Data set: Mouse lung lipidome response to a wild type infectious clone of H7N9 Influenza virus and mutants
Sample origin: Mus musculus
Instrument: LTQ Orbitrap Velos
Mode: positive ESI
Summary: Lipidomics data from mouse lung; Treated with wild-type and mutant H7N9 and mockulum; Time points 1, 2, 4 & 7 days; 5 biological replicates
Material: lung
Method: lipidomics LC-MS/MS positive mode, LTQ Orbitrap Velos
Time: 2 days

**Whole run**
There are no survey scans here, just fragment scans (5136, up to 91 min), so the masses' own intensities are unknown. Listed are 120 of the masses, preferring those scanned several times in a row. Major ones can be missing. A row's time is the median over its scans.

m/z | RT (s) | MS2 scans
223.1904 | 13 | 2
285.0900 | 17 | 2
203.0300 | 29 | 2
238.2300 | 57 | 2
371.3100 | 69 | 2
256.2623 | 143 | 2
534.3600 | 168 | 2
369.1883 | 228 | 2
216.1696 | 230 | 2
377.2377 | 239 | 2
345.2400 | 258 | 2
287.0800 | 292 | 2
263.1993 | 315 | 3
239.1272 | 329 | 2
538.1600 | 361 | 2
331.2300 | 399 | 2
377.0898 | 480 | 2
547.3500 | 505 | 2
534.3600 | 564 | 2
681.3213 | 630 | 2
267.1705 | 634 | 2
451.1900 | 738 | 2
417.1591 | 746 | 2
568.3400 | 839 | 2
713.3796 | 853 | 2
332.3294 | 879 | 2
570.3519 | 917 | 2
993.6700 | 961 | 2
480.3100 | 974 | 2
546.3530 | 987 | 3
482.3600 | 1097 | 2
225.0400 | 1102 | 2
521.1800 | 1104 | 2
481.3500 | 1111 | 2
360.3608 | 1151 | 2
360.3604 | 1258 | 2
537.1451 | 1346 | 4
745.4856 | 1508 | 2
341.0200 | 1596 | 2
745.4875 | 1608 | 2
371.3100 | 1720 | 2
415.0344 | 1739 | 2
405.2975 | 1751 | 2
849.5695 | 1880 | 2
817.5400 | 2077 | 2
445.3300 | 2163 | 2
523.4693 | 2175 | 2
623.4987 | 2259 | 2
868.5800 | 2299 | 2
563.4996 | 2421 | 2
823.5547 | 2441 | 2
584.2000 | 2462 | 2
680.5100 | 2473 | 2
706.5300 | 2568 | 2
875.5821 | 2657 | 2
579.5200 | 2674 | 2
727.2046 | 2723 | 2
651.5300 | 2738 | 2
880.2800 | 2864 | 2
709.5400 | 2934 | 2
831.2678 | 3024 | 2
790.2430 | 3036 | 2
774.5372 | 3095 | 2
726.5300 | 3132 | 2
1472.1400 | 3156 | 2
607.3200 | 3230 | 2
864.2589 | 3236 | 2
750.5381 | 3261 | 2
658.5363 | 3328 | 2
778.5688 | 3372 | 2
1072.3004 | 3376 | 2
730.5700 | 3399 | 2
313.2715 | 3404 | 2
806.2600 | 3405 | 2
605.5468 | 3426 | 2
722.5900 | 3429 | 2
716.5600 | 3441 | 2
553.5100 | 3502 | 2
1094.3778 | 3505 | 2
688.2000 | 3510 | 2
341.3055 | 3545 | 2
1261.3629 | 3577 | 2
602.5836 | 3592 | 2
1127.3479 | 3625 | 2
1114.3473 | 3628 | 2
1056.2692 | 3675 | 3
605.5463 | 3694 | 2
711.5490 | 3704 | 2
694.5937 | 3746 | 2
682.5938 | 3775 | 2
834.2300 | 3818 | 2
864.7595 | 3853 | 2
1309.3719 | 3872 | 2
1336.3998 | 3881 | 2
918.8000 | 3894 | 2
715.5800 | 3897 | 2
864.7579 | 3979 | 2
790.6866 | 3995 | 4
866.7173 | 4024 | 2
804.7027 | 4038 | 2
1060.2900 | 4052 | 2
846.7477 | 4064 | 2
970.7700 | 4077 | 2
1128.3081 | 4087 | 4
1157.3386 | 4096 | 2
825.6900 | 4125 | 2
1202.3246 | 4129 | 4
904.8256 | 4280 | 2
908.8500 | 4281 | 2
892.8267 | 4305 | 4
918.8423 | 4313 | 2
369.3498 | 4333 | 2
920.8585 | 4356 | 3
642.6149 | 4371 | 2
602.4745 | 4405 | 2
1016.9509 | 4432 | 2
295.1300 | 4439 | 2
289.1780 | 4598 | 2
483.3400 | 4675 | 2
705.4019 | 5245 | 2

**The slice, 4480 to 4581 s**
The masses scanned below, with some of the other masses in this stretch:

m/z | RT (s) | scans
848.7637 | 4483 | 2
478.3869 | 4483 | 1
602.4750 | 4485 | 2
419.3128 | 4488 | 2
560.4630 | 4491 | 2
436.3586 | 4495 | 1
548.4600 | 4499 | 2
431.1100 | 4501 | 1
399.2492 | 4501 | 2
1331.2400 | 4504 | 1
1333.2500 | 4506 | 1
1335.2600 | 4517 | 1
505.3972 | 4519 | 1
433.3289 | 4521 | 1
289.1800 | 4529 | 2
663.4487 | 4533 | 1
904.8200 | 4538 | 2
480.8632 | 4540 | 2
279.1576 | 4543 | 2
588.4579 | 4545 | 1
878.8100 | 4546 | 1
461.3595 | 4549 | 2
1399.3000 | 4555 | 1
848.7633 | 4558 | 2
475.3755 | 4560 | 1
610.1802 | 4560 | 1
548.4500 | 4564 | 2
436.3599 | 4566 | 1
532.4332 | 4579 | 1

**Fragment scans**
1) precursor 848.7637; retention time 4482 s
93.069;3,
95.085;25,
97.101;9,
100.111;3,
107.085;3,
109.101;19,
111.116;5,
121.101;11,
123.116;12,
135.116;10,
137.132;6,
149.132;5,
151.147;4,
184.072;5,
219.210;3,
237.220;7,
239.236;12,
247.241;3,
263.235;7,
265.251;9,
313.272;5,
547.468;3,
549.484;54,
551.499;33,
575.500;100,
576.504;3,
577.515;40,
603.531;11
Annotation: Lipid: TG 50:2 (C53H98O6, [M+NH4]+).
Peaks:
  603.531 = C39H71O4+
  577.515 = C37H69O4+
  575.500 = C37H67O4+
  551.499 = C35H67O4+
  549.484 = C35H65O4+
  313.272 = C19H37O3+
  265.251 = C18H33O+
  263.235 = C18H31O+
  239.236 = C16H31O+
  237.220 = C16H29O+
  151.147 = C11H19+
  149.132 = C11H17+
  137.132 = C10H17+
  135.116 = C10H15+
  123.116 = C9H15+
  121.101 = C9H13+
  111.116 = C8H15+
  109.101 = C8H13+
  97.101 = C7H13+
  95.085 = C7H11+

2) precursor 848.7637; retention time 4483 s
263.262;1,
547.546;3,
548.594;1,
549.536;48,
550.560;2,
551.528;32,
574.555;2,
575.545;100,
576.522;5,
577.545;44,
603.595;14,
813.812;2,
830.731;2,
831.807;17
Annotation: Ion formula C53H102NO6+; adduct and structure open. A better scan would help confirm this.

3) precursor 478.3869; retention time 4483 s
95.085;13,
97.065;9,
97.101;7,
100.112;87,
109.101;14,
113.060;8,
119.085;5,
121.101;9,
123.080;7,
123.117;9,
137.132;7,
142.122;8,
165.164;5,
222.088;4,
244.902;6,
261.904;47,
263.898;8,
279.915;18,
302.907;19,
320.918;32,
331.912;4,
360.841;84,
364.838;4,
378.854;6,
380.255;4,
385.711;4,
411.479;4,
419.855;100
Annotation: By mass alone: 142.122 C8H16NO+, 137.132 C10H17+, 123.117 C9H15+, 121.101 C9H13+, 119.085 C9H11+, 109.101 C8H13+, 100.112 C6H14N+, 97.101 C7H13+, 97.065 C6H9O+, 95.085 C7H11+.

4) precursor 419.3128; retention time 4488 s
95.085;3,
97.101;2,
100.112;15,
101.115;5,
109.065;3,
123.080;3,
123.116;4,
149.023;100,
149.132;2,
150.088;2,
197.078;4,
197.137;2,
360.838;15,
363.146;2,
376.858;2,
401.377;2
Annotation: C26H43O4+; most likely C26H42O4 as [M+H]+. No structure assigned. Class: Benzene and substituted derivatives.
Peaks:
  149.023 = C8H5O3+
  123.116 = C9H15+

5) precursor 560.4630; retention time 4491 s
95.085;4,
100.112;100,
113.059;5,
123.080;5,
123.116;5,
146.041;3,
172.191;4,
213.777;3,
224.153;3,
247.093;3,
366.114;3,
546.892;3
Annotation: Ion formula C35H62NO4+; adduct and structure open.
Peaks:
  123.116 = C9H15+
  123.080 = C8H11O+
  113.059 = C6H9O2+
  100.112 = C6H14N+
  95.085 = C7H11+

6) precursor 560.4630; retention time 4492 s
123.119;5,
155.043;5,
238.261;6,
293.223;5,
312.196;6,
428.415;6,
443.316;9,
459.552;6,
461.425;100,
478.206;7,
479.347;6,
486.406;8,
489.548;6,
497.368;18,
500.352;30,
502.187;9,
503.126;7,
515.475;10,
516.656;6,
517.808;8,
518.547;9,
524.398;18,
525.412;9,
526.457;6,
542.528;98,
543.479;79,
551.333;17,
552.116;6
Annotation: Ion formula C35H62NO4+; adduct and structure open. A better scan would help confirm this. Much of the strong signal is not assigned to this ion.

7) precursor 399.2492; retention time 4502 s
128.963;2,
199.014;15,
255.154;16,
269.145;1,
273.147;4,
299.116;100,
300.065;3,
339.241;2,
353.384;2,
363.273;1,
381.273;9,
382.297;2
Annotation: Ion formula C18H40O7P+; adduct and structure open. A better scan would help confirm this. Much of the strong signal is not assigned to this ion.

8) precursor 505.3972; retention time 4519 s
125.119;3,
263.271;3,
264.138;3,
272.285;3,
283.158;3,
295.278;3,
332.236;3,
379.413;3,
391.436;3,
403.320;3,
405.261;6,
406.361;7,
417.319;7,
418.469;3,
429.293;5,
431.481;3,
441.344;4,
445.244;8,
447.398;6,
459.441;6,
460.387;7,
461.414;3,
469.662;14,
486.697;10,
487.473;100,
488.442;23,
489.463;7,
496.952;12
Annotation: Ion formula probably C30H53N2O4+. A better scan would help confirm this. Much of the strong signal is not assigned to this ion.

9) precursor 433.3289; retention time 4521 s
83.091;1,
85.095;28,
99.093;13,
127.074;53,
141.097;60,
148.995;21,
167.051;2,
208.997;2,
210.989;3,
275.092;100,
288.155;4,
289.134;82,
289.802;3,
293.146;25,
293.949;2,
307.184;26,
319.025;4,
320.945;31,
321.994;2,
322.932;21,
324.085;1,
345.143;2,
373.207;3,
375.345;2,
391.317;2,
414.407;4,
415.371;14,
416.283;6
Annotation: Ion formula probably C27H45O4+. Much of the strong signal is not assigned to this ion.

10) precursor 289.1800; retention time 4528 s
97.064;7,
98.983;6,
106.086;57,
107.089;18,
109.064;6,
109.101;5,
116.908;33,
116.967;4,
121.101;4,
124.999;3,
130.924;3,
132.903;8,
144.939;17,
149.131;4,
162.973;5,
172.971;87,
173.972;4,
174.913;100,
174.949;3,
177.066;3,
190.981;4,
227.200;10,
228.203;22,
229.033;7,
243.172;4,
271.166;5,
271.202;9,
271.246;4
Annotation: By mass alone: 109.101 C8H13+, 97.064 C6H9O+.

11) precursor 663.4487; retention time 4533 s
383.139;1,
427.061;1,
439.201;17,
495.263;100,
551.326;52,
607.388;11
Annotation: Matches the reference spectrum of Tris(2,4-di-tert-butylphenyl)phosphate. Formula C42H63O4P, ion [M+H]+, structure CC(C)(C)c1ccc(OP(=O)(Oc2ccc(C(C)(C)C)cc2C(C)(C)C)Oc2ccc(C(C)(C)C)cc2C(C)(C)C)c(C(C)(C)C)c1.
Peaks:
  607.388 = C38H56O4P+ loss of C4H8
  551.326 = C34H48O4P+
  495.263 = C30H40O4P+
  439.201 = C26H32O4P+
  383.139 = C22H24O4P+

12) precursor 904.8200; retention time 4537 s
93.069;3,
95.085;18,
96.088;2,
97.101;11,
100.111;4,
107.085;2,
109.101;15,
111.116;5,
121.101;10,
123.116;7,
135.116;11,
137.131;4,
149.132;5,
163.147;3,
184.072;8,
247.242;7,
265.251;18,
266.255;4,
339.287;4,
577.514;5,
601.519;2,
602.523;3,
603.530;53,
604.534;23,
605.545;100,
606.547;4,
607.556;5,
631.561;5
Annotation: Ion formula probably C57H108NO6+.

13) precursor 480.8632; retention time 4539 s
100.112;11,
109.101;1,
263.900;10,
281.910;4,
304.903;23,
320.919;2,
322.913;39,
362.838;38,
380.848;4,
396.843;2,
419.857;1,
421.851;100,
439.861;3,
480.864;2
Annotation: Likely inorganic or metal-containing ion.

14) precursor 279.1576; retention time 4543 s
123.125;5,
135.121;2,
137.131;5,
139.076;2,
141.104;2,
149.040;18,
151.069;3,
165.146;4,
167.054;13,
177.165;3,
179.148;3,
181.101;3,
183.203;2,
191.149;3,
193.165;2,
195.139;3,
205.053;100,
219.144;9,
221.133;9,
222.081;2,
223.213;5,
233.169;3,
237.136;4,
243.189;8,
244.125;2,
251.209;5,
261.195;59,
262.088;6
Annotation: Ion formula C16H23O4+; adduct and structure open. A better scan would help confirm this. Much of the strong signal is not assigned to this ion.

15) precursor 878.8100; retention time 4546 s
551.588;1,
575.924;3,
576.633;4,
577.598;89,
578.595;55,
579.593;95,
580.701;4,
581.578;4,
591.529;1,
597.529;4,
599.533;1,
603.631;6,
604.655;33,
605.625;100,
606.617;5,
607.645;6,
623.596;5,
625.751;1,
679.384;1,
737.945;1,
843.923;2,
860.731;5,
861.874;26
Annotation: Ion formula probably C55H108NO6+. A better scan would help confirm this.

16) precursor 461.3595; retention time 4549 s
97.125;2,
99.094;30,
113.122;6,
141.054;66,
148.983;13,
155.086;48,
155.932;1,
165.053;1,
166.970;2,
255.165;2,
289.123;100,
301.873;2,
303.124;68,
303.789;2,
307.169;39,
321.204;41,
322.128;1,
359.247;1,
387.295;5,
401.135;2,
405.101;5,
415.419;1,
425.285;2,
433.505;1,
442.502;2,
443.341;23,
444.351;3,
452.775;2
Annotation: Ion formula C29H49O4+; adduct and structure open. A better scan would help confirm this. Much of the strong signal is not assigned to this ion.

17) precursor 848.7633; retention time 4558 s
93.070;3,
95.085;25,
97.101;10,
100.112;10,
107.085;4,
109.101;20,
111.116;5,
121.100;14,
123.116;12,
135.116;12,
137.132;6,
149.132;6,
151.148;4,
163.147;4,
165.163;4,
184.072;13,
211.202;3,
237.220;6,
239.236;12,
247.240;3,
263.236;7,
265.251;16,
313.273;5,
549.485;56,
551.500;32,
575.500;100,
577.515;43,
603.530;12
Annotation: Ion formula C53H102NO6+; adduct and structure open.
Peaks:
  603.530 = C39H71O4+
  577.515 = C37H69O4+
  575.500 = C37H67O4+
  551.500 = C35H67O4+
  549.485 = C35H65O4+
  313.273 = C19H37O3+
  265.251 = C18H33O+
  263.236 = C18H31O+
  239.236 = C16H31O+
  237.220 = C16H29O+
  163.147 = C12H19+
  151.148 = C11H19+
  149.132 = C11H17+
  137.132 = C10H17+
  135.116 = C10H15+
  123.116 = C9H15+
  121.100 = C9H13+
  111.116 = C8H15+
  109.101 = C8H13+
  107.085 = C8H11+
  97.101 = C7H13+
  95.085 = C7H11+

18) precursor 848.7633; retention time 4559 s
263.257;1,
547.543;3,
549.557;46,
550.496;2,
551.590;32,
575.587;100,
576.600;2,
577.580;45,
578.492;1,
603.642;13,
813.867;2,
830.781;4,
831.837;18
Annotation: Ion formula probably C53H102NO6+. A better scan would help confirm this.

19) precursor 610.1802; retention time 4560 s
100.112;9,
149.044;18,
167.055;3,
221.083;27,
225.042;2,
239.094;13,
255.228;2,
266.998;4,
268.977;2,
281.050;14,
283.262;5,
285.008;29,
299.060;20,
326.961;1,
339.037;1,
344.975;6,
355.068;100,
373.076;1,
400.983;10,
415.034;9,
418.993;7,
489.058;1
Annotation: By mass alone: 149.044 C5H9O5+, 100.112 C6H14N+.

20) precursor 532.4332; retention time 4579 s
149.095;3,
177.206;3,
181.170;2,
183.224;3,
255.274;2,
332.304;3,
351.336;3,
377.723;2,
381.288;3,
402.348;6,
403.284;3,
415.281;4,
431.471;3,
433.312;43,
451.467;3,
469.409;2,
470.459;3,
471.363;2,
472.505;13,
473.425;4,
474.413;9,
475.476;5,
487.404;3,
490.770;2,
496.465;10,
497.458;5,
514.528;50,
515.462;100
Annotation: Ion formula probably C33H58NO4+. A better scan would help confirm this. Much of the strong signal is not assigned to this ion.

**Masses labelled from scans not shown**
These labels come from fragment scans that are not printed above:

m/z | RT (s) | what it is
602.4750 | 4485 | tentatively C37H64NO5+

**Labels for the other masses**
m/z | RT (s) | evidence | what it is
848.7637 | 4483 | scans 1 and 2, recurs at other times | TG 50:2, C53H98O6 [M+NH4]+ (perhaps background, or a peak's tail)
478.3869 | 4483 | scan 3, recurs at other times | unassigned (perhaps background, or a peak's tail)
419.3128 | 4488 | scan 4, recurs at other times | probably C26H42O4 [M+H]+ (perhaps background, or a peak's tail)
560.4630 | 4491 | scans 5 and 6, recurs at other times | C35H62NO4+ (perhaps background, or a peak's tail)
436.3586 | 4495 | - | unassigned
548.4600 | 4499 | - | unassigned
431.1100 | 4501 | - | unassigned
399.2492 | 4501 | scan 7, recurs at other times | probably C18H40O7P+ (the spectrum may be mixed) (perhaps background, or a peak's tail)
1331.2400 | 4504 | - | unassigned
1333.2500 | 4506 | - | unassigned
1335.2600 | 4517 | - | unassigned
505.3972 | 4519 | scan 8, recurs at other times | tentatively C30H53N2O4+ (the spectrum may be mixed) (perhaps background, or a peak's tail)
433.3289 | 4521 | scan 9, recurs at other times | tentatively C27H45O4+ (the spectrum may be mixed) (perhaps background, or a peak's tail)
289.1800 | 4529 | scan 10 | unassigned
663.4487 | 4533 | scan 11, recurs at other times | putatively Tris(2,4-di-tert-butylphenyl)phosphate, C42H63O4P [M+H]+, usually a lab contaminant (perhaps background, or a peak's tail)
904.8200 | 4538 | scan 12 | perhaps an isotope peak of C57H108NO6+
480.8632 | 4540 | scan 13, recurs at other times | probably an inorganic or metal-containing ion (perhaps background, or a peak's tail)
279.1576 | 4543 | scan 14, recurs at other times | probably C16H23O4+ (the spectrum may be mixed) (perhaps background, or a peak's tail)
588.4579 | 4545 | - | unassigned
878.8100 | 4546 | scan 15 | tentatively C55H108NO6+
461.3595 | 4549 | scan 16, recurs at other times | probably C29H49O4+ (the spectrum may be mixed) (perhaps background, or a peak's tail)
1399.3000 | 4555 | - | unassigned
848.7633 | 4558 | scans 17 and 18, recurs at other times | C53H102NO6+ (perhaps background, or a peak's tail)
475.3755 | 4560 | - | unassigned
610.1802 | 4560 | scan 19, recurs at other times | unassigned (perhaps background, or a peak's tail)
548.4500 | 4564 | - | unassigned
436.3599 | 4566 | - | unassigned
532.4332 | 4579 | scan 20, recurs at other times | tentatively C33H58NO4+ (the spectrum may be mixed) (perhaps background, or a peak's tail)